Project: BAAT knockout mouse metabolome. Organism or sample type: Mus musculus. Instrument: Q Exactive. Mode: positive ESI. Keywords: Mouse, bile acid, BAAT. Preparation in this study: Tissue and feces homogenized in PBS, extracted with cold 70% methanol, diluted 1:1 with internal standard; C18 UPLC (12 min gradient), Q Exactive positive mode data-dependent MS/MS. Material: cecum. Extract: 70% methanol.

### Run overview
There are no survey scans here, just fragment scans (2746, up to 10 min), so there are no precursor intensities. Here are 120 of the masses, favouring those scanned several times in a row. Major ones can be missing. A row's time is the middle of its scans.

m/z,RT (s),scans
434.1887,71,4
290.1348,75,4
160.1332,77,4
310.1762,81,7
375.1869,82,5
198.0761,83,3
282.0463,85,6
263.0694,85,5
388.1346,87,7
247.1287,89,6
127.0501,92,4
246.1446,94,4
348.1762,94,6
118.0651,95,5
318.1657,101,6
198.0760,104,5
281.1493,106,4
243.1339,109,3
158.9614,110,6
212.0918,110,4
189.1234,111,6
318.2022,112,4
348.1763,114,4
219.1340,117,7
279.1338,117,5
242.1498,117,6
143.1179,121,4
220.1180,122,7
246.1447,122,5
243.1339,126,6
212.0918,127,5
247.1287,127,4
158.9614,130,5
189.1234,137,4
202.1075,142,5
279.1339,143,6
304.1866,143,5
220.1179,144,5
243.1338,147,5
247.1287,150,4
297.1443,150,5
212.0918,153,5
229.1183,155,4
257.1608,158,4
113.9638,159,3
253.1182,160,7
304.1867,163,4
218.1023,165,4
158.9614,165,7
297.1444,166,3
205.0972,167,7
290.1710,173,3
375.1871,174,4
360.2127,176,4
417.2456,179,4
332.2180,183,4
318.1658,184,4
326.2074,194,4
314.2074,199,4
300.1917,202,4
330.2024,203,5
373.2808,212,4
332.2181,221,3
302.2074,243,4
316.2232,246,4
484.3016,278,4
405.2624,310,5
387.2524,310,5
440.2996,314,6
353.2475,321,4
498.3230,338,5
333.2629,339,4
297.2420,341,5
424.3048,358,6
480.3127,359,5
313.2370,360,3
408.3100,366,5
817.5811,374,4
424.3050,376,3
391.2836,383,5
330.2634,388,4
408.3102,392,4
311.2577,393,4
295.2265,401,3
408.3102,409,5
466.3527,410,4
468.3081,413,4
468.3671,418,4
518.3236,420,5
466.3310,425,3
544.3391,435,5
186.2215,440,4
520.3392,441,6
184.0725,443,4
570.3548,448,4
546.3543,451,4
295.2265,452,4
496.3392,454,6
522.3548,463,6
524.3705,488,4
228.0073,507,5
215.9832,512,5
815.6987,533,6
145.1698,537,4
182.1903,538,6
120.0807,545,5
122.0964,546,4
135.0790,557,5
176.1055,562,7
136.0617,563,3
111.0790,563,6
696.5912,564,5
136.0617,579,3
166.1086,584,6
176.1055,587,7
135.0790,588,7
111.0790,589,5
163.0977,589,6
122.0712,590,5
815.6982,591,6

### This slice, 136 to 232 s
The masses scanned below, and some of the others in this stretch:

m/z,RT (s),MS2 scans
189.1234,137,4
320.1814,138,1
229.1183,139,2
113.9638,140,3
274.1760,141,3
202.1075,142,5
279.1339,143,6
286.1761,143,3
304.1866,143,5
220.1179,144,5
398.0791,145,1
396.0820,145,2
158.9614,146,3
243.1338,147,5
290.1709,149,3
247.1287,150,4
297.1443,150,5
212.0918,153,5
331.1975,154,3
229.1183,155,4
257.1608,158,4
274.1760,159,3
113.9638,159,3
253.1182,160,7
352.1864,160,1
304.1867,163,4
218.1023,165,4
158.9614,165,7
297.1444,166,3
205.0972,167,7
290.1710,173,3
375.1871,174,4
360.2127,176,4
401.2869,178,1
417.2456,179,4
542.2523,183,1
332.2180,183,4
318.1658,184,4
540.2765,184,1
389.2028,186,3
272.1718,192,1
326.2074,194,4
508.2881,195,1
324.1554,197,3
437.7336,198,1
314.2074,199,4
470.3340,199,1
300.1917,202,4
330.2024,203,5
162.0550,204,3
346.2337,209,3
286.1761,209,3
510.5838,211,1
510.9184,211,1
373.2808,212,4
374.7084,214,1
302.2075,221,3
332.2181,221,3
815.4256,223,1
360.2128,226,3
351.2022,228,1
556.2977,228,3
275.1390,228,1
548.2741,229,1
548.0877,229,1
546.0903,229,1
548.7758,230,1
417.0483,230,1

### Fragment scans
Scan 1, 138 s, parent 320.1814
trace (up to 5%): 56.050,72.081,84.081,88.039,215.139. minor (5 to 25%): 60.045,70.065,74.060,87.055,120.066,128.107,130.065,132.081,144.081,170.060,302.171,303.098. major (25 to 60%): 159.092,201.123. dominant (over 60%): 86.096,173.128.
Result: C13H26N3O6+; most likely C13H25N3O6 as [M+H]+. No structure assigned. Likely class: Polypeptides.
Fragment ions:
  60.045: C2H6NO+
  70.065: C4H8N+
  74.060: C3H8NO+
  84.081: C5H10N+
  86.096: C5H12N+
  87.055: C3H7N2O+
  120.066: C4H10NO3+
  128.107: C7H14NO+
  130.065: C9H8N+
  132.081: C9H10N+
  144.081: C10H10N+
  159.092: C10H11N2+
  170.060: C11H8NO+
  173.128: C8H17N2O2+
  201.123: C9H17N2O3+
  215.139: C10H19N2O3+
  302.171: C13H24N3O5+ loss of H2O

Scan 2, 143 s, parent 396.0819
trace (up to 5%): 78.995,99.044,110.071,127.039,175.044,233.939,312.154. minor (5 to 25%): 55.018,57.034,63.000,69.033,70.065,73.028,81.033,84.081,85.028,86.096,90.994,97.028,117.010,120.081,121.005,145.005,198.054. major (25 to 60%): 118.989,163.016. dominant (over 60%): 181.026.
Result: C12H24Cl2NO9+; most likely C12H20Cl2O9 as [M+NH4]+. No structure assigned. Likely class: Organooxygen compounds.
Fragment ions:
  55.018: C3H3O+
  57.034: C3H5O+
  63.000: C2H4Cl+
  69.033: C4H5O+
  73.028: C3H5O2+
  81.033: C5H5O+
  85.028: C4H5O2+
  90.994: C3H4ClO+
  97.028: C5H5O2+
  99.044: C5H7O2+
  117.010: C5H6ClO+
  118.989: C4H4ClO2+
  121.005: C4H6ClO2+
  127.039: C6H7O3+
  145.005: C6H6ClO2+
  163.016: C6H8ClO3+
  181.026: C6H10ClO4+
Ranked candidates for C12H20Cl2O9 [M+NH4]+:
  OCC1OC(CCl)(OC2OC(CO)C(Cl)C(O)C2O)C(O)C1O (0.17)
  OCC1OC(OC2(CO)OC(CCl)C(O)C2O)C(O)C(O)C1Cl (0.12)
  OCC1OC(OC2(CCl)OC(CO)C(O)C2O)C(Cl)C(O)C1O (0.09)
  OCC1OC(CCl)(OC2OC(CCl)C(O)C(O)C2O)C(O)C1O (0.08)
  OCC1OC(OC2(CCl)OC(CO)C(O)C2O)C(O)C(Cl)C1O (in silico) (0.03)
  other (0.51)

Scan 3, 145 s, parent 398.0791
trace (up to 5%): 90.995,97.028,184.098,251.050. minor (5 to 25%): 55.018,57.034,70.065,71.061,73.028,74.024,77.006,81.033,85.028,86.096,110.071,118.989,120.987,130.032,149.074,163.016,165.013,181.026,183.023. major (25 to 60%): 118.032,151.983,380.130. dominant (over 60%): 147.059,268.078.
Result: Best ion formula, uncertain: C12H24Cl2NO9+. What was isolated is the M+2 isotope of that ion.

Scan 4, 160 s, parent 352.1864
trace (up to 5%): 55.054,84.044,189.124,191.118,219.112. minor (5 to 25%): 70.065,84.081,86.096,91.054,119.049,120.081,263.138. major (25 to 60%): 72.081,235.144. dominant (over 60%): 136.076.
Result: C17H26N3O5+; most likely C17H25N3O5 as [M+H]+. No structure assigned.
Fragment ions:
  70.065: C4H8N+
  72.081: C4H10N+
  84.081: C5H10N+
  86.096: C5H12N+
  91.054: C7H7+
  119.049: C8H7O+
  120.081: C8H10N+
  136.076: C8H10NO+
  189.124: C8H17N2O3+
  219.112: C12H15N2O2+
  235.144: C13H19N2O2+
  263.138: C14H19N2O3+ loss of C3H7NO2
Ranked candidates for C17H25N3O5 [M+H]+:
  Tyr-Val-Ala, CC(NC(=O)C(NC(=O)C(N)Cc1ccc(O)cc1)C(C)C)C(=O)O (0.07)
  Tyr-Ala-Val, CC(NC(=O)C(N)Cc1ccc(O)cc1)C(=O)NC(C(=O)O)C(C)C (0.06)
  other (0.87)

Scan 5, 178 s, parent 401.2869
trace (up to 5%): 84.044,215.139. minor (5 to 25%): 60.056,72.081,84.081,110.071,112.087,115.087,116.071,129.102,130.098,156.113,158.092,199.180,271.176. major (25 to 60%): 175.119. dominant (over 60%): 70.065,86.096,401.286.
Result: Putatively leucylisoleucylarginine (C18H36N6O4, [M+H]+): CCC(C)C(NC(=O)C(N)CC(C)C)C(=O)NC(CCCN=C(N)N)C(=O)O Could also be leucylleucylarginine (CC(C)CC(N)C(=O)NC(CC(C)C)C(=O)NC(CCCN=C(N)N)C(=O)O). Class: Organic Polymers / Polypeptides.
Fragment ions:
  70.065: C4H8N+
  72.081: C4H10N+
  84.044: C4H6NO+
  84.081: C5H10N+
  86.096: C5H12N+
  110.071: C5H8N3+
  112.087: C5H10N3+
  115.087: C5H11N2O+
  116.071: C5H10NO2+
  129.102: C6H13N2O+
  130.098: C5H12N3O+
  156.113: C7H14N3O+
  158.092: C6H12N3O2+
  175.119: C6H15N4O2+
  199.180: C11H23N2O+
  271.176: C12H23N4O3+
  401.286: precursor

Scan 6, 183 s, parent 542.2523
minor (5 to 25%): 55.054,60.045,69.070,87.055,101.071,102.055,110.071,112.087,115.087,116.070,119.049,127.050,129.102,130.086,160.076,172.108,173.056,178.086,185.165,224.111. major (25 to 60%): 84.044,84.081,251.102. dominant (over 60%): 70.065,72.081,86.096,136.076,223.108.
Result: Fragments with one fitting formula: 173.056 C6H9N2O4+, 172.108 C7H14N3O2+, 136.076 C8H10NO+, 130.086 C6H12NO2+, 129.102 C6H13N2O+, 127.050 C5H7N2O2+, 116.070 C5H10NO2+, 115.087 C5H11N2O+, 112.087 C5H10N3+, 110.071 C5H8N3+, 102.055 C4H8NO2+, 101.071 C4H9N2O+, 87.055 C3H7N2O+, 86.096 C5H12N+, 84.081 C5H10N+, 84.044 C4H6NO+, 72.081 C4H10N+, 70.065 C4H8N+, 69.070 C5H9+, 60.045 C2H6NO+, 55.054 C4H7+. Formula candidates: C25H40N3O8S+ 0.12. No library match.

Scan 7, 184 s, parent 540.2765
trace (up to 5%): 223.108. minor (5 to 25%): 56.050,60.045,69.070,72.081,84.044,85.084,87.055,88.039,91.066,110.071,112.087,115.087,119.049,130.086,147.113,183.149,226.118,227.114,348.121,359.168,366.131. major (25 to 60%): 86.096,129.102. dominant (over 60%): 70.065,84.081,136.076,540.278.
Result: Fragments with one fitting formula: 147.113 C6H15N2O2+, 136.076 C8H10NO+, 130.086 C6H12NO2+, 129.102 C6H13N2O+, 115.087 C5H11N2O+, 112.087 C5H10N3+, 110.071 C5H8N3+, 88.039 C3H6NO2+, 87.055 C3H7N2O+, 86.096 C5H12N+, 84.081 C5H10N+, 84.044 C4H6NO+, 72.081 C4H10N+, 70.065 C4H8N+, 69.070 C5H9+, 60.045 C2H6NO+, 56.050 C3H6N+. No confident formula. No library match.

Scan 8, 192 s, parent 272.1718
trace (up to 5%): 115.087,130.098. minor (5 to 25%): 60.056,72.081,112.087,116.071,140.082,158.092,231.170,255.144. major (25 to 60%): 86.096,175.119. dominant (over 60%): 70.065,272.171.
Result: C11H22N5O3+; most likely C11H21N5O3 as [M+H]+. No structure assigned. Likely class: Carboxylic acids and derivatives.
Fragment ions:
  70.065: C4H8N+
  72.081: C4H10N+
  86.096: C5H12N+
  112.087: C5H10N3+
  116.071: C5H10NO2+
  130.098: C5H12N3O+
  140.082: C6H10N3O+
  158.092: C6H12N3O2+
  175.119: C6H15N4O2+ loss of C5H7NO
  255.144: C11H19N4O3+ loss of NH3
  272.171: precursor
Ranked candidates for C11H21N5O3 [M+H]+:
  NC(N)=NCCCC(N)C(=O)N1CCCC1C(=O)O (0.40)
  Prolylarginine, N=C(N)NCCCC(NC(=O)C1CCCN1)C(=O)O (0.07)
  other (0.53)

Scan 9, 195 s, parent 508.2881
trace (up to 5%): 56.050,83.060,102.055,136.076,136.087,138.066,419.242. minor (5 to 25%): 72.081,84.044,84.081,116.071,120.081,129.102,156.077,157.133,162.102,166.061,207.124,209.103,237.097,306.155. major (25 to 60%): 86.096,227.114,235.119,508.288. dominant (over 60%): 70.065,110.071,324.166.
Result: C23H38N7O6+; most likely C23H37N7O6 as [M+H]+. No structure assigned. Likely class: Polypeptides.
Fragment ions:
  56.050: C3H6N+
  70.065: C4H8N+
  72.081: C4H10N+
  83.060: C4H7N2+
  84.044: C4H6NO+
  84.081: C5H10N+
  86.096: C5H12N+
  102.055: C4H8NO2+
  110.071: C5H8N3+
  116.071: C5H10NO2+
  120.081: C8H10N+
  129.102: C6H13N2O+
  136.076: C8H10NO+
  136.087: C7H10N3+
  138.066: C6H8N3O+
  156.077: C6H10N3O2+
  157.133: C8H17N2O+
  162.102: C9H12N3+
  166.061: C7H8N3O2+
  207.124: C10H15N4O+
  209.103: C9H13N4O2+
  227.114: C9H15N4O3+
  235.119: C11H15N4O2+
  306.155: C14H20N5O3+
  324.166: C14H22N5O4+
  508.288: precursor

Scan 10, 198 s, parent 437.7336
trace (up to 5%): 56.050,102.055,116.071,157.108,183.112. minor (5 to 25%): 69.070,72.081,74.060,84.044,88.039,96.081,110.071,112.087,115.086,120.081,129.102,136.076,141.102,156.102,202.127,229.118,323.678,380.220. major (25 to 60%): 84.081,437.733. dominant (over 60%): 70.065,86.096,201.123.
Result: Fragments with one fitting formula: 156.102 C8H14NO2+, 141.102 C7H13N2O+, 136.076 C8H10NO+, 129.102 C6H13N2O+, 120.081 C8H10N+, 115.086 C5H11N2O+, 112.087 C5H10N3+, 110.071 C5H8N3+, 96.081 C6H10N+, 88.039 C3H6NO2+, 86.096 C5H12N+, 84.081 C5H10N+, 84.044 C4H6NO+, 74.060 C3H8NO+, 72.081 C4H10N+, 70.065 C4H8N+, 69.070 C5H9+. No confident formula. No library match.

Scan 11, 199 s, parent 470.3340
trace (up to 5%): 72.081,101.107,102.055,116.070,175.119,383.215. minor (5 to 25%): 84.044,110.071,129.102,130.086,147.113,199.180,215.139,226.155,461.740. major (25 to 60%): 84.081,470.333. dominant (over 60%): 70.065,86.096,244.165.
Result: C23H44N5O5+; most likely C23H43N5O5 as [M+H]+. No structure assigned. Likely class: Polypeptides.
Fragment ions:
  70.065: C4H8N+
  84.044: C4H6NO+
  84.081: C5H10N+
  86.096: C5H12N+
  101.107: C5H13N2+
  110.071: C5H8N3+
  129.102: C6H13N2O+
  130.086: C6H12NO2+
  147.113: C6H15N2O2+
  199.180: C11H23N2O+
  215.139: C10H19N2O3+
  226.155: C11H20N3O2+
  244.165: C11H22N3O3+
  470.333: precursor

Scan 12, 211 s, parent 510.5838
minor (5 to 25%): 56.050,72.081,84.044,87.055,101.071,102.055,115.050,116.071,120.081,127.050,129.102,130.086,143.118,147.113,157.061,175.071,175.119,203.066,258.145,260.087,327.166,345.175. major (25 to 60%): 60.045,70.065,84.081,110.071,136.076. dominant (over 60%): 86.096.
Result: Fragments with one fitting formula: 157.061 C6H9N2O3+, 147.113 C6H15N2O2+, 143.118 C7H15N2O+, 136.076 C8H10NO+, 130.086 C6H12NO2+, 129.102 C6H13N2O+, 127.050 C5H7N2O2+, 120.081 C8H10N+, 116.071 C5H10NO2+, 115.050 C4H7N2O2+, 110.071 C5H8N3+, 102.055 C4H8NO2+, 101.071 C4H9N2O+, 87.055 C3H7N2O+, 86.096 C5H12N+, 84.081 C5H10N+, 84.044 C4H6NO+, 72.081 C4H10N+, 70.065 C4H8N+, 60.045 C2H6NO+, 56.050 C3H6N+. No confident formula. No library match.

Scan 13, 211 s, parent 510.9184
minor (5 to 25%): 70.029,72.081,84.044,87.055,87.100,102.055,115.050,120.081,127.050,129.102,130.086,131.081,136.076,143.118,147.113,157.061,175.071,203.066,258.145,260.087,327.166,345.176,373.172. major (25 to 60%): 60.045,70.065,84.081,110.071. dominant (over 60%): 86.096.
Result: Fragments with one fitting formula: 157.061 C6H9N2O3+, 147.113 C6H15N2O2+, 143.118 C7H15N2O+, 136.076 C8H10NO+, 131.081 C5H11N2O2+, 130.086 C6H12NO2+, 129.102 C6H13N2O+, 127.050 C5H7N2O2+, 120.081 C8H10N+, 115.050 C4H7N2O2+, 110.071 C5H8N3+, 102.055 C4H8NO2+, 87.055 C3H7N2O+, 86.096 C5H12N+, 84.081 C5H10N+, 84.044 C4H6NO+, 72.081 C4H10N+, 70.065 C4H8N+, 70.029 C3H4NO+, 60.045 C2H6NO+. No confident formula. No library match.

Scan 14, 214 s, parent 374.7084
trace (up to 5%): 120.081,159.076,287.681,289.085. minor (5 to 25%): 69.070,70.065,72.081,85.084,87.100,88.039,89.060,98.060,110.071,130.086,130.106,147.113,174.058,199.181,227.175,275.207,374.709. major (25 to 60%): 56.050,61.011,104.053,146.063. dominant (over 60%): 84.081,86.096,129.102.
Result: Fragments with one fitting formula: 147.113 C6H15N2O2+, 130.086 C6H12NO2+, 129.102 C6H13N2O+, 110.071 C5H8N3+, 98.060 C5H8NO+, 89.060 C4H9O2+, 88.039 C3H6NO2+, 86.096 C5H12N+, 84.081 C5H10N+, 72.081 C4H10N+, 70.065 C4H8N+, 69.070 C5H9+, 56.050 C3H6N+. No confident formula. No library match.

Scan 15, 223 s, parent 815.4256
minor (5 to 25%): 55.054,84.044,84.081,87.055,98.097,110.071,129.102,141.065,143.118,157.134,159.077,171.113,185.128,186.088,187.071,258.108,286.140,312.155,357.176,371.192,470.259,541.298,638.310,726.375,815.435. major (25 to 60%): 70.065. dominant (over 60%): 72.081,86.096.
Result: Best ion formula, uncertain: C34H59N10O13+.
Fragment ions:
  55.054: C4H7+
  70.065: C4H8N+
  72.081: C4H10N+
  84.044: C4H6NO+
  84.081: C5H10N+
  86.096: C5H12N+
  87.055: C3H7N2O+
  98.097: C6H12N+
  110.071: C5H8N3+
  129.102: C6H13N2O+
  141.065: C6H9N2O2+
  143.118: C7H15N2O+
  157.134: C8H17N2O+
  159.077: C6H11N2O3+
  171.113: C8H15N2O2+
  185.128: C9H17N2O2+
  186.088: C7H12N3O3+
  187.071: C7H11N2O4+
  258.108: C10H16N3O5+
  286.140: C12H20N3O5+
  312.155: C14H22N3O5+
  638.310: C23H44N9O12+
  726.375: C31H52N9O11+ loss of C3H7NO2
  815.435: precursor

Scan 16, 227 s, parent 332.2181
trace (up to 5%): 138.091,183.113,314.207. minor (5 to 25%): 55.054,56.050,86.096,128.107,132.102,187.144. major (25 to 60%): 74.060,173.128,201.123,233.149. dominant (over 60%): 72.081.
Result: C15H30N3O5+; most likely C15H29N3O5 as [M+H]+. No structure assigned. Likely class: Polypeptides.
Fragment ions:
  55.054: C4H7+
  56.050: C3H6N+
  72.081: C4H10N+
  74.060: C3H8NO+
  86.096: C5H12N+
  128.107: C7H14NO+
  132.102: C6H14NO2+
  138.091: C8H12NO+
  173.128: C8H17N2O2+
  187.144: C9H19N2O2+
  201.123: C9H17N2O3+
  233.149: C10H21N2O4+ loss of C5H9NO
  314.207: C15H28N3O4+ loss of H2O
Ranked candidates for C15H29N3O5 [M+H]+:
  Leu-Thr-Val, CC(C)CC(N)C(=O)NC(C(=O)NC(C(=O)O)C(C)C)C(C)O (0.07)
  Val-Thr-Leu, CC(C)CC(NC(=O)C(NC(=O)C(N)C(C)C)C(C)O)C(=O)O (0.07)
  other (0.86)

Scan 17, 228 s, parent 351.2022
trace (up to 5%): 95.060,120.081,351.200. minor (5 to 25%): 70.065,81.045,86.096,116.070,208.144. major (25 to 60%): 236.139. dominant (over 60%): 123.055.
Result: C17H27N4O4+; most likely C17H26N4O4 as [M+H]+. No structure assigned. Likely class: Carboxylic acids and derivatives.
Fragment ions:
  70.065: C4H8N+
  81.045: C4H5N2+
  86.096: C5H12N+
  95.060: C5H7N2+
  116.070: C5H10NO2+
  120.081: C8H10N+
  123.055: C6H7N2O+
  208.144: C11H18N3O+
  236.139: C12H18N3O2+
  351.200: precursor

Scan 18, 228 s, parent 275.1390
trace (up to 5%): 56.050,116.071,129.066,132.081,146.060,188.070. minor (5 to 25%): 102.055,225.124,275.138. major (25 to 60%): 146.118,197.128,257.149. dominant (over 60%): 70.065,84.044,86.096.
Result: C15H19N2O3+; most likely C15H18N2O3 as [M+H]+. No structure assigned. Likely class: Carboxylic acids and derivatives. A better scan would help confirm this.
Fragment ions:
  56.050: C3H6N+
  70.065: C4H8N+
  84.044: C4H6NO+
  86.096: C5H12N+
  102.055: C4H8NO2+
  116.071: C5H10NO2+
  129.066: C5H9N2O2+
  132.081: C9H10N+
  225.124: C11H17N2O3+ loss of C4H2
  275.138: precursor

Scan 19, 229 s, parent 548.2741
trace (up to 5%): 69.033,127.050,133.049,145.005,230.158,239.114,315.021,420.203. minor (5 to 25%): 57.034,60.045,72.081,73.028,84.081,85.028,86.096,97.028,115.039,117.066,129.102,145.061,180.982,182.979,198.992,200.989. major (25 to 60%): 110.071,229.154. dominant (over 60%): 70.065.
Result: Fragments with one fitting formula: 145.061 C5H9N2O3+, 129.102 C6H13N2O+, 117.066 C4H9N2O2+, 115.039 C5H7O3+, 110.071 C5H8N3+, 97.028 C5H5O2+, 86.096 C5H12N+, 85.028 C4H5O2+, 84.081 C5H10N+, 73.028 C3H5O2+, 72.081 C4H10N+, 70.065 C4H8N+, 60.045 C2H6NO+, 57.034 C3H5O+. No confident formula. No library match.

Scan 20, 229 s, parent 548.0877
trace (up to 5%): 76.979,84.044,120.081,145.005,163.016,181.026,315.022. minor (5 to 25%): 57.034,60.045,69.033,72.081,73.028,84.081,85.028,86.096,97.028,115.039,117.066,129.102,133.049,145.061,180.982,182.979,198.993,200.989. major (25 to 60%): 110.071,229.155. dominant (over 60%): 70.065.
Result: Best ion formula, uncertain: C17H31Cl3NO12+. What was isolated is the M+2 isotope of that ion.

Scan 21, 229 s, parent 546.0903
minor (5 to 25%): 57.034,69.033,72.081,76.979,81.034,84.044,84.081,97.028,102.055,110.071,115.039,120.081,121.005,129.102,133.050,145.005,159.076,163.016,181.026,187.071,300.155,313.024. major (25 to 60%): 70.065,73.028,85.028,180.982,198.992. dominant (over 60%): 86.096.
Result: Best ion formula, uncertain: C17H31Cl3NO12+. Likely class: Organooxygen compounds.
Fragment ions:
  57.034: C3H5O+
  69.033: C4H5O+
  73.028: C3H5O2+
  76.979: C2H2ClO+
  81.034: C5H5O+
  85.028: C4H5O2+
  97.028: C5H5O2+
  115.039: C5H7O3+
  121.005: C4H6ClO2+
  133.050: C5H9O4+
  145.005: C6H6ClO2+
  163.016: C6H8ClO3+
  180.982: C6H7Cl2O2+
  181.026: C6H10ClO4+
  198.992: C6H9Cl2O3+

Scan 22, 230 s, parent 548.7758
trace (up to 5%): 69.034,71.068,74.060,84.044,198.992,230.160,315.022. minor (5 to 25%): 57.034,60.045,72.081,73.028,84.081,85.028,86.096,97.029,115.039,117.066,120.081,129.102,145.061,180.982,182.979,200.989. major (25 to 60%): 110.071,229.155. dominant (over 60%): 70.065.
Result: Fragments with one fitting formula: 145.061 C5H9N2O3+, 129.102 C6H13N2O+, 120.081 C8H10N+, 117.066 C4H9N2O2+, 115.039 C5H7O3+, 110.071 C5H8N3+, 97.029 C5H5O2+, 86.096 C5H12N+, 85.028 C4H5O2+, 84.081 C5H10N+, 73.028 C3H5O2+, 72.081 C4H10N+, 70.065 C4H8N+, 60.045 C2H6NO+, 57.034 C3H5O+. No confident formula. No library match.

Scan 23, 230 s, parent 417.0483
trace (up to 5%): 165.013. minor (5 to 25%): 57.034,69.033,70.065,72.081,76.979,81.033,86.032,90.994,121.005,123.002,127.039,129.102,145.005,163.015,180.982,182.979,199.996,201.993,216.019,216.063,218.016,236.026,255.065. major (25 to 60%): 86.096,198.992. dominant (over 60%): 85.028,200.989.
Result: Fragments with one fitting formula: 129.102 C6H13N2O+, 127.039 C6H7O3+, 86.096 C5H12N+, 85.028 C4H5O2+, 81.033 C5H5O+, 72.081 C4H10N+, 70.065 C4H8N+, 69.033 C4H5O+, 57.034 C3H5O+. No confident formula. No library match.

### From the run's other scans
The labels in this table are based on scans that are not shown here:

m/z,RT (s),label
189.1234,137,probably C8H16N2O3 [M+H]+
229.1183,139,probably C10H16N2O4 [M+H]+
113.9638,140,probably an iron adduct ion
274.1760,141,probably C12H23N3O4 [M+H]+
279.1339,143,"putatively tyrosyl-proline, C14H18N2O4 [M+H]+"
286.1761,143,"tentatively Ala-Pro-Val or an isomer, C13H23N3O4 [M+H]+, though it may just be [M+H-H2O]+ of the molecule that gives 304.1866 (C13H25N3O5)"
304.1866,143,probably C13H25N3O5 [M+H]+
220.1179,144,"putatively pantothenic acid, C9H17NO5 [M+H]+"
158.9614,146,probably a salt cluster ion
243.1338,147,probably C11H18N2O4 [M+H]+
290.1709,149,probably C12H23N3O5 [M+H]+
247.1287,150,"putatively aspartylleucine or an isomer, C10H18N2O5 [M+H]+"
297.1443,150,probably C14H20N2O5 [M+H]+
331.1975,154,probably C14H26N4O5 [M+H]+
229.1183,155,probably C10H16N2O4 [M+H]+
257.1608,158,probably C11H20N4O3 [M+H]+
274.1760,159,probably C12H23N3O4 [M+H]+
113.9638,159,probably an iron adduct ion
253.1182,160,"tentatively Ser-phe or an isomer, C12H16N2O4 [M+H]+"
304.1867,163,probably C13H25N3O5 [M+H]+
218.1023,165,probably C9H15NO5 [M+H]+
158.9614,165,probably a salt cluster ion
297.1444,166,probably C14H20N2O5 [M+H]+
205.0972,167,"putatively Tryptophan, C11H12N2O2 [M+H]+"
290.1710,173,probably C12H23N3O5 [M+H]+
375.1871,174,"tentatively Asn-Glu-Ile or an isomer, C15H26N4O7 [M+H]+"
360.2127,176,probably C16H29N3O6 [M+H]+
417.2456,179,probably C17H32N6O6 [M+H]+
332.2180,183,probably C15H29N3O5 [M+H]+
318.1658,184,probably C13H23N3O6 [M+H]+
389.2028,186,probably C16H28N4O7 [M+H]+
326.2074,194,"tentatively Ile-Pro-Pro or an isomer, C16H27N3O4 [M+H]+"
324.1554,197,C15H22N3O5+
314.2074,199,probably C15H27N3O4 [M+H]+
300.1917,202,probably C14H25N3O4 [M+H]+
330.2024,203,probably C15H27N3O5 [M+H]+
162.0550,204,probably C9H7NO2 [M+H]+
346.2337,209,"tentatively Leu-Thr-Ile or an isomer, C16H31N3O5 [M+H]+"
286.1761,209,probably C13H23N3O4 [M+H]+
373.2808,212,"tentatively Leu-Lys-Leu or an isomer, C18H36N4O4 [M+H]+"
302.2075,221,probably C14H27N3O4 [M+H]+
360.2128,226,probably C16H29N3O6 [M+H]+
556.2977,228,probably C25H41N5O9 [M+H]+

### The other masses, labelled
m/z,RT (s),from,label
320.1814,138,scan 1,probably C13H25N3O6 [M+H]+
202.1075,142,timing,probably [M+H-H2O]+ of the molecule that gives 220.1179 (putatively pantothenic acid)
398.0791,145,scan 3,perhaps an isotope peak of C12H24Cl2NO9+
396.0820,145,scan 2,probably C12H20Cl2O9 [M+NH4]+
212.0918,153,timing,probably [M+H-NH3]+ of the molecule that gives 229.1183 (C10H16N2O4)
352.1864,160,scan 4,probably C17H25N3O5 [M+H]+
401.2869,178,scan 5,"putatively leucylisoleucylarginine or an isomer, C18H36N6O4 [M+H]+"
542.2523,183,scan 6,unassigned
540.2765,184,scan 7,unassigned
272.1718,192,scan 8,probably C11H21N5O3 [M+H]+
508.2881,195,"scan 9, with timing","probably C23H37N7O6 [M+H]+, though it may just be [M+K]+ of the molecule that gives 470.3340 (C23H43N5O5)"
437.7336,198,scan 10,unassigned
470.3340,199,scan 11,probably C23H43N5O5 [M+H]+
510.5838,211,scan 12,unassigned
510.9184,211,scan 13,unassigned
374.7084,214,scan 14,unassigned
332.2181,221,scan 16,probably C15H29N3O5 [M+H]+
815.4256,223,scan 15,tentatively C34H59N10O13+
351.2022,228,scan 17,probably C17H26N4O4 [M+H]+
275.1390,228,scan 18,probably C15H18N2O3 [M+H]+
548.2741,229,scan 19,unassigned
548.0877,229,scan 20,perhaps an isotope peak of C17H31Cl3NO12+
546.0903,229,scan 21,tentatively C17H31Cl3NO12+
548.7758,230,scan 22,unassigned
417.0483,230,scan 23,unassigned

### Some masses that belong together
- At 144 s, 2 masses probably come from one molecule, putatively pantothenic acid (C9H17NO5): 220.1179 [M+H]+ and 202.1075 [M+H-H2O]+.
- At 155 s, 2 masses probably come from one molecule, C10H16N2O4: 229.1183 [M+H]+ and 212.0918 [M+H-NH3]+.